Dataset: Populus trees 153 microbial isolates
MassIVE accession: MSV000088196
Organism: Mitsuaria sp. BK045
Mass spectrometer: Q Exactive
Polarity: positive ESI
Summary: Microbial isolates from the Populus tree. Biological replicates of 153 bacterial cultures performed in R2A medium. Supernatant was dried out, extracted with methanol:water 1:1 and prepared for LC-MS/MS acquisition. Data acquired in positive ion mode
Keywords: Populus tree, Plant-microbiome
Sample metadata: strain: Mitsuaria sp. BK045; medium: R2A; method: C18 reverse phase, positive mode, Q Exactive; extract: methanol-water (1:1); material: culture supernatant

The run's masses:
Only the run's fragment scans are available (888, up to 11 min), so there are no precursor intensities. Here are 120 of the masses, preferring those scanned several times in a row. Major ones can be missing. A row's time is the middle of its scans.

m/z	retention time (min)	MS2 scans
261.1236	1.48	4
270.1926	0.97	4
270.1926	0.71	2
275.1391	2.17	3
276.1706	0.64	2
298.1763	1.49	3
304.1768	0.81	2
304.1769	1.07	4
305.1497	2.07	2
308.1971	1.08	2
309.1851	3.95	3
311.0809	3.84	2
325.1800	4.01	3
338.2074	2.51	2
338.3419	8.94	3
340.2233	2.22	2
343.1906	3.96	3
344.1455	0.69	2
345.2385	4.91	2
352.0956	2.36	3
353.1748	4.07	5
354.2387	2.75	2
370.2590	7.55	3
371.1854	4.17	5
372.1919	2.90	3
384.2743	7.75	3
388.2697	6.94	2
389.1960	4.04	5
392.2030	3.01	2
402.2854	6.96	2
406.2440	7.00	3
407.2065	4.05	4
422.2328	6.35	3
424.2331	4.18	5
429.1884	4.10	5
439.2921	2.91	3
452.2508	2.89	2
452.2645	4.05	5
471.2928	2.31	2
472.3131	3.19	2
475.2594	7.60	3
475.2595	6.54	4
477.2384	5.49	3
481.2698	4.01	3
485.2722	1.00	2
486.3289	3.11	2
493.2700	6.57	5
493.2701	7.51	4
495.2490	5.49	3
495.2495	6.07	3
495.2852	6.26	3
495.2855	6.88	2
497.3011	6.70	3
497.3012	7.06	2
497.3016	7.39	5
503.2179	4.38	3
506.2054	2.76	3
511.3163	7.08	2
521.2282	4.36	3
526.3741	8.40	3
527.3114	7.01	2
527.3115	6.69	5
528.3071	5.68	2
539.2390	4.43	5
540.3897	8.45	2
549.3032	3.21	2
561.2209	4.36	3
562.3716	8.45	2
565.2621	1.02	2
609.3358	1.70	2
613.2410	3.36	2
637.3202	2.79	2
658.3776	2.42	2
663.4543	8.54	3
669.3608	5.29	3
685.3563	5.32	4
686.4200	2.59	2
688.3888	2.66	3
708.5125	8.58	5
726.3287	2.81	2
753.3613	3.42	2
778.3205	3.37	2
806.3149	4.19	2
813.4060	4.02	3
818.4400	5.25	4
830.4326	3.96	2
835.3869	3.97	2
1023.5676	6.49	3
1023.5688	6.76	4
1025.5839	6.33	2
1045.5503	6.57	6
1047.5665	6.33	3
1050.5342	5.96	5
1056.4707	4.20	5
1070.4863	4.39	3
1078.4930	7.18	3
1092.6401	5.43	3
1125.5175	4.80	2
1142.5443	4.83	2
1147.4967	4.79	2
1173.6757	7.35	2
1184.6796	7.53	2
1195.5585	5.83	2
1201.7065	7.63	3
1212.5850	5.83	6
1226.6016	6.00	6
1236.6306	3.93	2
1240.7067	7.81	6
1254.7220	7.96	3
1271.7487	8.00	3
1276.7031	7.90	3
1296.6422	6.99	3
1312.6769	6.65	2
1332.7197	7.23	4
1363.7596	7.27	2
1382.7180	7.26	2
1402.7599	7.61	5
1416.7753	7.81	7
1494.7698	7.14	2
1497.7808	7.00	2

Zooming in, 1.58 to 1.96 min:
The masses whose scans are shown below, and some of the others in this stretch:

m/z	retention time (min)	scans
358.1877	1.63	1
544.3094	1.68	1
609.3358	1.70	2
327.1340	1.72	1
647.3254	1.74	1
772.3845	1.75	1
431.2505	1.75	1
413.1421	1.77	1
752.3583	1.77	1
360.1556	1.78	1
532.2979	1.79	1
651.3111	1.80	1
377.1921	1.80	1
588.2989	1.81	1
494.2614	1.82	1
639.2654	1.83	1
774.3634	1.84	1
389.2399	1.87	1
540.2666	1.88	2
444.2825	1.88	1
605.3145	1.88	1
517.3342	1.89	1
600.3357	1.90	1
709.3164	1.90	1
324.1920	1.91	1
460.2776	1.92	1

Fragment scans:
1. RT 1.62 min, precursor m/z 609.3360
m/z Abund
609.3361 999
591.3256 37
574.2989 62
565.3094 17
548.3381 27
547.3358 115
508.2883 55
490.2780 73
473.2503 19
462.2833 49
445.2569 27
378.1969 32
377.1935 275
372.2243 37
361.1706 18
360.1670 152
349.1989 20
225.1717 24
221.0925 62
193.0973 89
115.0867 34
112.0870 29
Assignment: Ion C27H45N8O8+, likely [M+H]+ of C27H44N8O8; structure open. Confidence 0.99.
Peak formulas, by exact mass: 112.0870 C5H10N3+ | 115.0867 C5H11N2O+ | 193.0973 C10H13N2O2+ | 221.0925 C11H13N2O3+ | 225.1717 C11H21N4O+ | 349.1989 C16H25N6O3+ | 372.2243 C16H30N5O5+ | 445.2569 C22H33N6O4+ | 473.2503 C23H33N6O5+ | 490.2780 C23H36N7O5+ | 508.2883 C23H38N7O6+ | 547.3358 C26H43N8O5+ (loss of CH2O3) | 565.3094 C25H41N8O7+ (loss of C2H4O) | 574.2989 C27H40N7O7+ (loss of H2O + NH3) | 591.3256 C27H43N8O7+ (loss of H2O) | 609.3361 precursor

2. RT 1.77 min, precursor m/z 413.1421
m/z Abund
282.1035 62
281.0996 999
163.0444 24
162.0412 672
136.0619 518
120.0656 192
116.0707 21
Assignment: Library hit: N6-Threonylcarbamoyladenosine; C15H20N6O8; [M+H]+; CC(O)C(NC(=O)Nc1ncnc2c1ncn2C1OC(CO)C(O)C1O)C(=O)O.
Peak formulas, by exact mass: 120.0656 C4H10NO3+ (piece *NC(C(=O)O)C(C)O) | 136.0619 C5H6N5+ protonated adenine | 162.0412 C6H4N5O+ | 281.0996 C10H13N6O4+ (piece *n1cnc2c(NC(=O)NC(C(=O)O)C(C)O)ncnc21)

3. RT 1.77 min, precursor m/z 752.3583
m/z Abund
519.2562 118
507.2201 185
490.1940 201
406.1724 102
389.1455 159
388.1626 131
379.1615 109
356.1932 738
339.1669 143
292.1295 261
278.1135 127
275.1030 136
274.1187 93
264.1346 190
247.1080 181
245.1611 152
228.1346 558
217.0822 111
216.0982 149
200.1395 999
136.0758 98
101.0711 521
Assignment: Small ions: 136.0758 C8H10NO+, 101.0711 C4H9N2O+. Candidate ion formulas, none certain: C31H54N5O16+ 0.20. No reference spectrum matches.

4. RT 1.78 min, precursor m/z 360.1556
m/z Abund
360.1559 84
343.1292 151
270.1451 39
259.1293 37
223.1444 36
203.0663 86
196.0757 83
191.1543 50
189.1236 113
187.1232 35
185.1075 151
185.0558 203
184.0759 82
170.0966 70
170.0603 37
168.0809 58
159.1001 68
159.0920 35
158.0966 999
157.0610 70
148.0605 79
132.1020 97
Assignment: Ion C18H22N3O5+, likely [M+H]+ of C18H21N3O5; structure open. Confidence 0.98.
Peak formulas, by exact mass: 132.1020 C6H14NO2+ | 148.0605 C5H10NO4+ | 157.0610 C6H9N2O3+ | 158.0966 C11H12N+ | 168.0809 C12H10N+ | 170.0966 C12H12N+ | 184.0759 C12H10NO+ | 185.0558 C7H9N2O4+ | 185.1075 C12H13N2+ | 189.1236 C8H17N2O3+ | 191.1543 C12H19N2+ | 196.0757 C13H10NO+ | 203.0663 C7H11N2O5+ | 343.1292 C18H19N2O5+ (loss of NH3) | 360.1559 precursor
Structure candidates for C18H21N3O5 [M+H]+, most likely first: CC1NC(C(=O)NC(CCC(=O)O)C(=O)O)Cc2c1[nH]c1ccccc21 (in silico) (14%) | something else (86%)

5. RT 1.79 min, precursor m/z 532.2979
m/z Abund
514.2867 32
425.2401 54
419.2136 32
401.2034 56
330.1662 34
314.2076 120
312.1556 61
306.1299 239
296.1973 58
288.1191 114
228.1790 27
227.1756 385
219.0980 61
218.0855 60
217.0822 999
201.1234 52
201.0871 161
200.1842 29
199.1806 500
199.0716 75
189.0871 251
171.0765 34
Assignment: Ion C23H42N5O9+, likely [M+H]+ of C23H41N5O9; structure open. Confidence 1.00.
Peak formulas, by exact mass: 189.0871 C7H13N2O4+ | 199.0716 C8H11N2O4+ | 199.1806 C11H23N2O+ | 201.0871 C8H13N2O4+ | 201.1234 C9H17N2O3+ | 217.0822 C8H13N2O5+ | 219.0980 C8H15N2O5+ | 227.1756 C12H23N2O2+ | 288.1191 C11H18N3O6+ | 296.1973 C15H26N3O3+ | 306.1299 C11H20N3O7+ | 312.1556 C14H22N3O5+ | 314.2076 C15H28N3O4+ | 401.2034 C17H29N4O7+ | 425.2401 C20H33N4O6+

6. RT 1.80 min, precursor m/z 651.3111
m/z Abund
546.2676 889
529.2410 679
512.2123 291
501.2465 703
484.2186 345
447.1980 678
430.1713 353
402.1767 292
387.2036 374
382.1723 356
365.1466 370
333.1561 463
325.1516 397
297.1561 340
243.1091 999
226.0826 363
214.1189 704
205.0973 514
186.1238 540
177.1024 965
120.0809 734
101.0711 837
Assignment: Small ions: 120.0809 C8H10N+, 101.0711 C4H9N2O+. Possible markers: 120.0809 (phenylalanine immonium). No confident formula. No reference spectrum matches.

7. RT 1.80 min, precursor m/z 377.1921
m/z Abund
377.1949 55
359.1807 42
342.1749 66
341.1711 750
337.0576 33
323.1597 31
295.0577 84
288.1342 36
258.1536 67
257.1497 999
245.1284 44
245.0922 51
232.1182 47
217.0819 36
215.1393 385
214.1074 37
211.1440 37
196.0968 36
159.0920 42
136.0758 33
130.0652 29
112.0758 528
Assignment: Tentative composition C16H29N2O8+. Confidence 0.77.
Peak formulas, by exact mass: 112.0758 C6H10NO+ | 159.0920 C10H11N2+ | 215.1393 C10H19N2O3+ | 232.1182 C10H18NO5+ | 245.0922 C13H13N2O3+ | 245.1284 C14H17N2O2+ | 257.1497 C12H21N2O4+ | 341.1711 C16H25N2O6+ (loss of 2 H2O) | 359.1807 C16H27N2O7+ (loss of H2O) | 377.1949 precursor

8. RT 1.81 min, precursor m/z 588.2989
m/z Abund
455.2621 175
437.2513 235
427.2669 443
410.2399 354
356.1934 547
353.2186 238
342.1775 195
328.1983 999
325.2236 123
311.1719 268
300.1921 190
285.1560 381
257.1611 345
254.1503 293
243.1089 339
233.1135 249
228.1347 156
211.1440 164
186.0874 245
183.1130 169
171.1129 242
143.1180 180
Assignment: Small ions: 171.1129 C8H15N2O2+, 143.1180 C7H15N2O+. No confident formula. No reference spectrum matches.

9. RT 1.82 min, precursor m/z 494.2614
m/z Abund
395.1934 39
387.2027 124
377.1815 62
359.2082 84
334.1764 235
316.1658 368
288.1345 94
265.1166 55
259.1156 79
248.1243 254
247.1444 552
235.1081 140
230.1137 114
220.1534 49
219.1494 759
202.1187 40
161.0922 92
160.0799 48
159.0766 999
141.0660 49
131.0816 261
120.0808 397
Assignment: Tentative composition C23H36N5O7+. Confidence 0.57.
Peak formulas, by exact mass: 120.0808 C8H10N+ | 131.0816 C5H11N2O2+ | 141.0660 C6H9N2O2+ | 159.0766 C6H11N2O3+ | 161.0922 C6H13N2O3+ | 202.1187 C8H16N3O3+ | 219.1494 C13H19N2O+ | 230.1137 C9H16N3O4+ | 235.1081 C12H15N2O3+ | 247.1444 C14H19N2O2+ | 248.1243 C9H18N3O5+ | 288.1345 C15H18N3O3+ | 316.1658 C17H22N3O3+ | 334.1764 C17H24N3O4+ | 377.1815 C18H25N4O5+ | 387.2027 C20H27N4O4+

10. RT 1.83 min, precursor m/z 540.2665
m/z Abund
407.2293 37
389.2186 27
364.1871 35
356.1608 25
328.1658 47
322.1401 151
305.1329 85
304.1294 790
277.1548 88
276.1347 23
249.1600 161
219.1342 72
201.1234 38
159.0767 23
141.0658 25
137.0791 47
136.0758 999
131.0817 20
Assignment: Tentative composition C24H38N5O9+. Confidence 0.53.
Peak formulas, by exact mass: 136.0758 C8H10NO+ | 219.1342 C9H19N2O4+ | 249.1600 C14H21N2O2+ | 277.1548 C15H21N2O3+ | 304.1294 C15H18N3O4+ | 322.1401 C15H20N3O5+ | 328.1658 C18H22N3O3+

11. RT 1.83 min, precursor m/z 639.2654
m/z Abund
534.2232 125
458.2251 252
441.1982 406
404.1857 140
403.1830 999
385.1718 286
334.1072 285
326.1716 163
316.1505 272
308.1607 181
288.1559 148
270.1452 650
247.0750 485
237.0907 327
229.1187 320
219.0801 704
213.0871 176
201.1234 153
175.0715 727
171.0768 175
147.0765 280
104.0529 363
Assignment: Small ions: 171.0768 C7H11N2O3+, 147.0765 C5H11N2O3+. No confident formula. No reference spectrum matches.

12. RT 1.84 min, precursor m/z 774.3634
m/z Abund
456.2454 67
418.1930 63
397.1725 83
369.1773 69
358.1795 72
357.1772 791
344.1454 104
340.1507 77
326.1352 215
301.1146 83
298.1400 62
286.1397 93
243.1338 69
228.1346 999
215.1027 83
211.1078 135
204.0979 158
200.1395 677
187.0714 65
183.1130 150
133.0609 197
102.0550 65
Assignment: Small ions: 102.0550 C4H8NO2+. No confident formula. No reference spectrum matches.

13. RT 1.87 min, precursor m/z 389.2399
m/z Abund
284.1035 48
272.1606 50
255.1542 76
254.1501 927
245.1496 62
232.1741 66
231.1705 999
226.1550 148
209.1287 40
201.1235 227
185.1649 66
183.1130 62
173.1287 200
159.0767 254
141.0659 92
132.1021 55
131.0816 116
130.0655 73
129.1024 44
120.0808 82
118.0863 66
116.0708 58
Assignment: Ion C17H33N4O6+, likely [M+H]+ of C17H32N4O6; structure open. Confidence 0.98.
Peak formulas, by exact mass: 116.0708 C5H10NO2+ | 118.0863 C5H12NO2+ | 120.0808 C8H10N+ | 129.1024 C6H13N2O+ | 130.0655 C9H8N+ | 131.0816 C5H11N2O2+ | 132.1021 C6H14NO2+ | 141.0659 C6H9N2O2+ | 159.0767 C6H11N2O3+ | 173.1287 C8H17N2O2+ | 183.1130 C9H15N2O2+ | 185.1649 C10H21N2O+ | 201.1235 C9H17N2O3+ | 209.1287 C11H17N2O2+ | 226.1550 C11H20N3O2+ | 231.1705 C11H23N2O3+ | 245.1496 C11H21N2O4+ | 254.1501 C12H20N3O3+ | 272.1606 C12H22N3O4+
Structure candidates for C17H32N4O6 [M+H]+, most likely first: CC(C)CC(NC(=O)C(CO)NC(=O)C(C)N)C(=O)NC(C(=O)O)C(C)C (in silico) (8%) | CCC(C)C(NC(=O)C(CO)NC(=O)C(C)N)C(=O)NC(C(=O)O)C(C)C (in silico) (3%) | CC(C)CC(NC(=O)C(NC(=O)CN)C(C)O)C(=O)NC(C(=O)O)C(C)C (in silico) (3%) | something else (86%)

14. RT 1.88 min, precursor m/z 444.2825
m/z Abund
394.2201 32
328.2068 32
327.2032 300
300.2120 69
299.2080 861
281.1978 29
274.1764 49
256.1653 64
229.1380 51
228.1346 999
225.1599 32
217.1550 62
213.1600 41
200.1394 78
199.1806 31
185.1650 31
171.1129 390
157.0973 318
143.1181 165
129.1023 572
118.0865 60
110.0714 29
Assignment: Tentative composition C20H38N5O6+. Confidence 0.79.
Peak formulas, by exact mass: 118.0865 C5H12NO2+ | 129.1023 C6H13N2O+ | 143.1181 C7H15N2O+ | 157.0973 C7H13N2O2+ | 171.1129 C8H15N2O2+ | 200.1394 C9H18N3O2+ | 213.1600 C11H21N2O2+ | 217.1550 C10H21N2O3+ | 228.1346 C10H18N3O3+ | 256.1653 C12H22N3O3+ | 274.1764 C12H24N3O4+ | 299.2080 C14H27N4O3+ | 327.2032 C15H27N4O4+

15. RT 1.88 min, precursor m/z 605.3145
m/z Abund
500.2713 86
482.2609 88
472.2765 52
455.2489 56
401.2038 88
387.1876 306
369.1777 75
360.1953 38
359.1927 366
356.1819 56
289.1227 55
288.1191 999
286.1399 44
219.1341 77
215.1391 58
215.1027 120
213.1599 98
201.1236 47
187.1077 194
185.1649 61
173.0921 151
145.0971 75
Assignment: Ion C25H45N6O11+, likely [M+H]+ of C25H44N6O11; structure open. Confidence 0.79.
Peak formulas, by exact mass: 145.0971 C6H13N2O2+ | 173.0921 C7H13N2O3+ | 185.1649 C10H21N2O+ | 187.1077 C8H15N2O3+ | 201.1236 C9H17N2O3+ | 213.1599 C11H21N2O2+ | 215.1027 C9H15N2O4+ | 215.1391 C10H19N2O3+ | 219.1341 C9H19N2O4+ | 286.1399 C12H20N3O5+ | 288.1191 C11H18N3O6+ | 356.1819 C16H26N3O6+ | 369.1777 C16H25N4O6+ | 401.2038 C17H29N4O7+ | 500.2713 C22H38N5O8+

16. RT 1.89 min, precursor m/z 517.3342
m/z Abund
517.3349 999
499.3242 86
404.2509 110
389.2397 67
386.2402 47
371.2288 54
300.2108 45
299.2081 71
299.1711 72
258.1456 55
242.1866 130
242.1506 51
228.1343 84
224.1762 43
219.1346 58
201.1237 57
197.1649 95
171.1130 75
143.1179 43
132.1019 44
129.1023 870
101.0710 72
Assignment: Ion C23H45N6O7+, likely [M+H]+ of C23H44N6O7; structure open. Confidence 0.99.
Peak formulas, by exact mass: 101.0710 C4H9N2O+ | 129.1023 C6H13N2O+ | 132.1019 C6H14NO2+ | 143.1179 C7H15N2O+ | 171.1130 C8H15N2O2+ | 197.1649 C11H21N2O+ | 201.1237 C9H17N2O3+ | 224.1762 C12H22N3O+ | 228.1343 C10H18N3O3+ | 242.1506 C11H20N3O3+ | 242.1866 C12H24N3O2+ | 258.1456 C11H20N3O4+ | 299.1711 C13H23N4O4+ | 299.2081 C14H27N4O3+ | 371.2288 C17H31N4O5+ | 386.2402 C17H32N5O5+ | 389.2397 C17H33N4O6+ | 404.2509 C17H34N5O6+ | 499.3242 C23H43N6O6+ (loss of H2O) | 517.3349 precursor

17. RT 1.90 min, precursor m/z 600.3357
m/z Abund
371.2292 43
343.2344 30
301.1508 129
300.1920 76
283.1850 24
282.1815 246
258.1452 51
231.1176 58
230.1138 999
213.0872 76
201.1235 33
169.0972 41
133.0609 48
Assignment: Tentative composition C26H46N7O9+. Another ion of the same compound would help confirm this. Confidence 0.59.
Peak formulas, by exact mass: 133.0609 C4H9N2O3+ | 169.0972 C8H13N2O2+ | 213.0872 C9H13N2O4+ | 230.1138 C9H16N3O4+ | 258.1452 C11H20N3O4+ | 282.1815 C14H24N3O3+ | 300.1920 C14H26N3O4+ | 301.1508 C12H21N4O5+

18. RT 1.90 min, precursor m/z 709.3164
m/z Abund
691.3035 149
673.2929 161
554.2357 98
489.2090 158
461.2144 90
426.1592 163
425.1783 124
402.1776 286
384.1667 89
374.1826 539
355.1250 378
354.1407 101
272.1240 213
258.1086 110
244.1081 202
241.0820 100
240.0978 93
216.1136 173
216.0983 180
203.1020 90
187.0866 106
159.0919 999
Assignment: Small ions: 159.0919 C10H11N2+. Possible markers: 159.0919 (tryptophan immonium). No confident formula. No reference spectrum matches.

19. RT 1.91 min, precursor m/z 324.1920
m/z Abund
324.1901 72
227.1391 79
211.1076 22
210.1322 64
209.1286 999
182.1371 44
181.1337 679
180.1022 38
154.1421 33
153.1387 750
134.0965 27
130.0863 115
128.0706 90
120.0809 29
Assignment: Ion C16H26N3O4+, likely [M+H]+ of C16H25N3O4; structure open. Confidence 0.98. Likely class: Carboxylic acids and derivatives.
Peak formulas, by exact mass: 128.0706 C6H10NO2+ | 130.0863 C6H12NO2+ | 153.1387 C9H17N2+ | 181.1337 C10H17N2O+ | 209.1286 C11H17N2O2+ | 227.1391 C11H19N2O3+ (loss of C5H7NO) | 324.1901 precursor

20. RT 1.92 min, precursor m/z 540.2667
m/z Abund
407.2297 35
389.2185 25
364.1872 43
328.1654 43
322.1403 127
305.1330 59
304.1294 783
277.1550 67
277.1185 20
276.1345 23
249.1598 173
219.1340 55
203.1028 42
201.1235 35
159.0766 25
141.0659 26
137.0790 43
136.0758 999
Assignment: Tentative composition C24H38N5O9+. Confidence 0.53.
Peak formulas, by exact mass: 136.0758 C8H10NO+ | 203.1028 C8H15N2O4+ | 219.1340 C9H19N2O4+ | 249.1598 C14H21N2O2+ | 277.1550 C15H21N2O3+ | 304.1294 C15H18N3O4+ | 322.1403 C15H20N3O5+ | 328.1654 C18H22N3O3+ | 364.1872 C18H26N3O5+

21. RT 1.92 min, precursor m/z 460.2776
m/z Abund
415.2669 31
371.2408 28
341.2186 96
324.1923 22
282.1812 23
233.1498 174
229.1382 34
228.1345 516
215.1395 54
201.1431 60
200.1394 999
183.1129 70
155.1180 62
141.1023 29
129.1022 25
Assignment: Tentative composition C20H38N5O7+. Confidence 0.81.
Peak formulas, by exact mass: 155.1180 C8H15N2O+ | 183.1129 C9H15N2O2+ | 200.1394 C9H18N3O2+ | 215.1395 C10H19N2O3+ | 228.1345 C10H18N3O3+ | 233.1498 C10H21N2O4+ | 341.2186 C16H29N4O4+

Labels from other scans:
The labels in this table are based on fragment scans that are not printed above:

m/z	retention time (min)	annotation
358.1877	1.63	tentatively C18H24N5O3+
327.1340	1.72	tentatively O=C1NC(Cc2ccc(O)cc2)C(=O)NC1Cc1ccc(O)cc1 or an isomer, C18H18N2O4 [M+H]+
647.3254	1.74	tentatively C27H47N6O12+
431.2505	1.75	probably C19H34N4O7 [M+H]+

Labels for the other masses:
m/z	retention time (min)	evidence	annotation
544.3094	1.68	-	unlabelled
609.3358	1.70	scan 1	probably C27H44N8O8 [M+H]+
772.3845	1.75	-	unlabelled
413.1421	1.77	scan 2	putatively N6-Threonylcarbamoyladenosine, C15H20N6O8 [M+H]+
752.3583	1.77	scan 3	unlabelled
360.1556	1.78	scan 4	probably C18H21N3O5 [M+H]+
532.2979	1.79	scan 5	probably C23H41N5O9 [M+H]+
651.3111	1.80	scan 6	unlabelled
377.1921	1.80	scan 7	tentatively C16H29N2O8+
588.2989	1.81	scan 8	unlabelled
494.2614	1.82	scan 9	tentatively C23H36N5O7+
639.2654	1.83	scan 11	unlabelled
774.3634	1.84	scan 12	unlabelled
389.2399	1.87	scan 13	probably C17H32N4O6 [M+H]+
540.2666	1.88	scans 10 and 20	tentatively C24H38N5O9+
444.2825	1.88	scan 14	tentatively C20H38N5O6+
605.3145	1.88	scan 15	probably C25H44N6O11 [M+H]+
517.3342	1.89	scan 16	probably C23H44N6O7 [M+H]+
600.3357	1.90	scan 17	tentatively C26H46N7O9+
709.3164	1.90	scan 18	unlabelled
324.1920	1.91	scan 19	probably C16H25N3O4 [M+H]+
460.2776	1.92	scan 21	tentatively C20H38N5O7+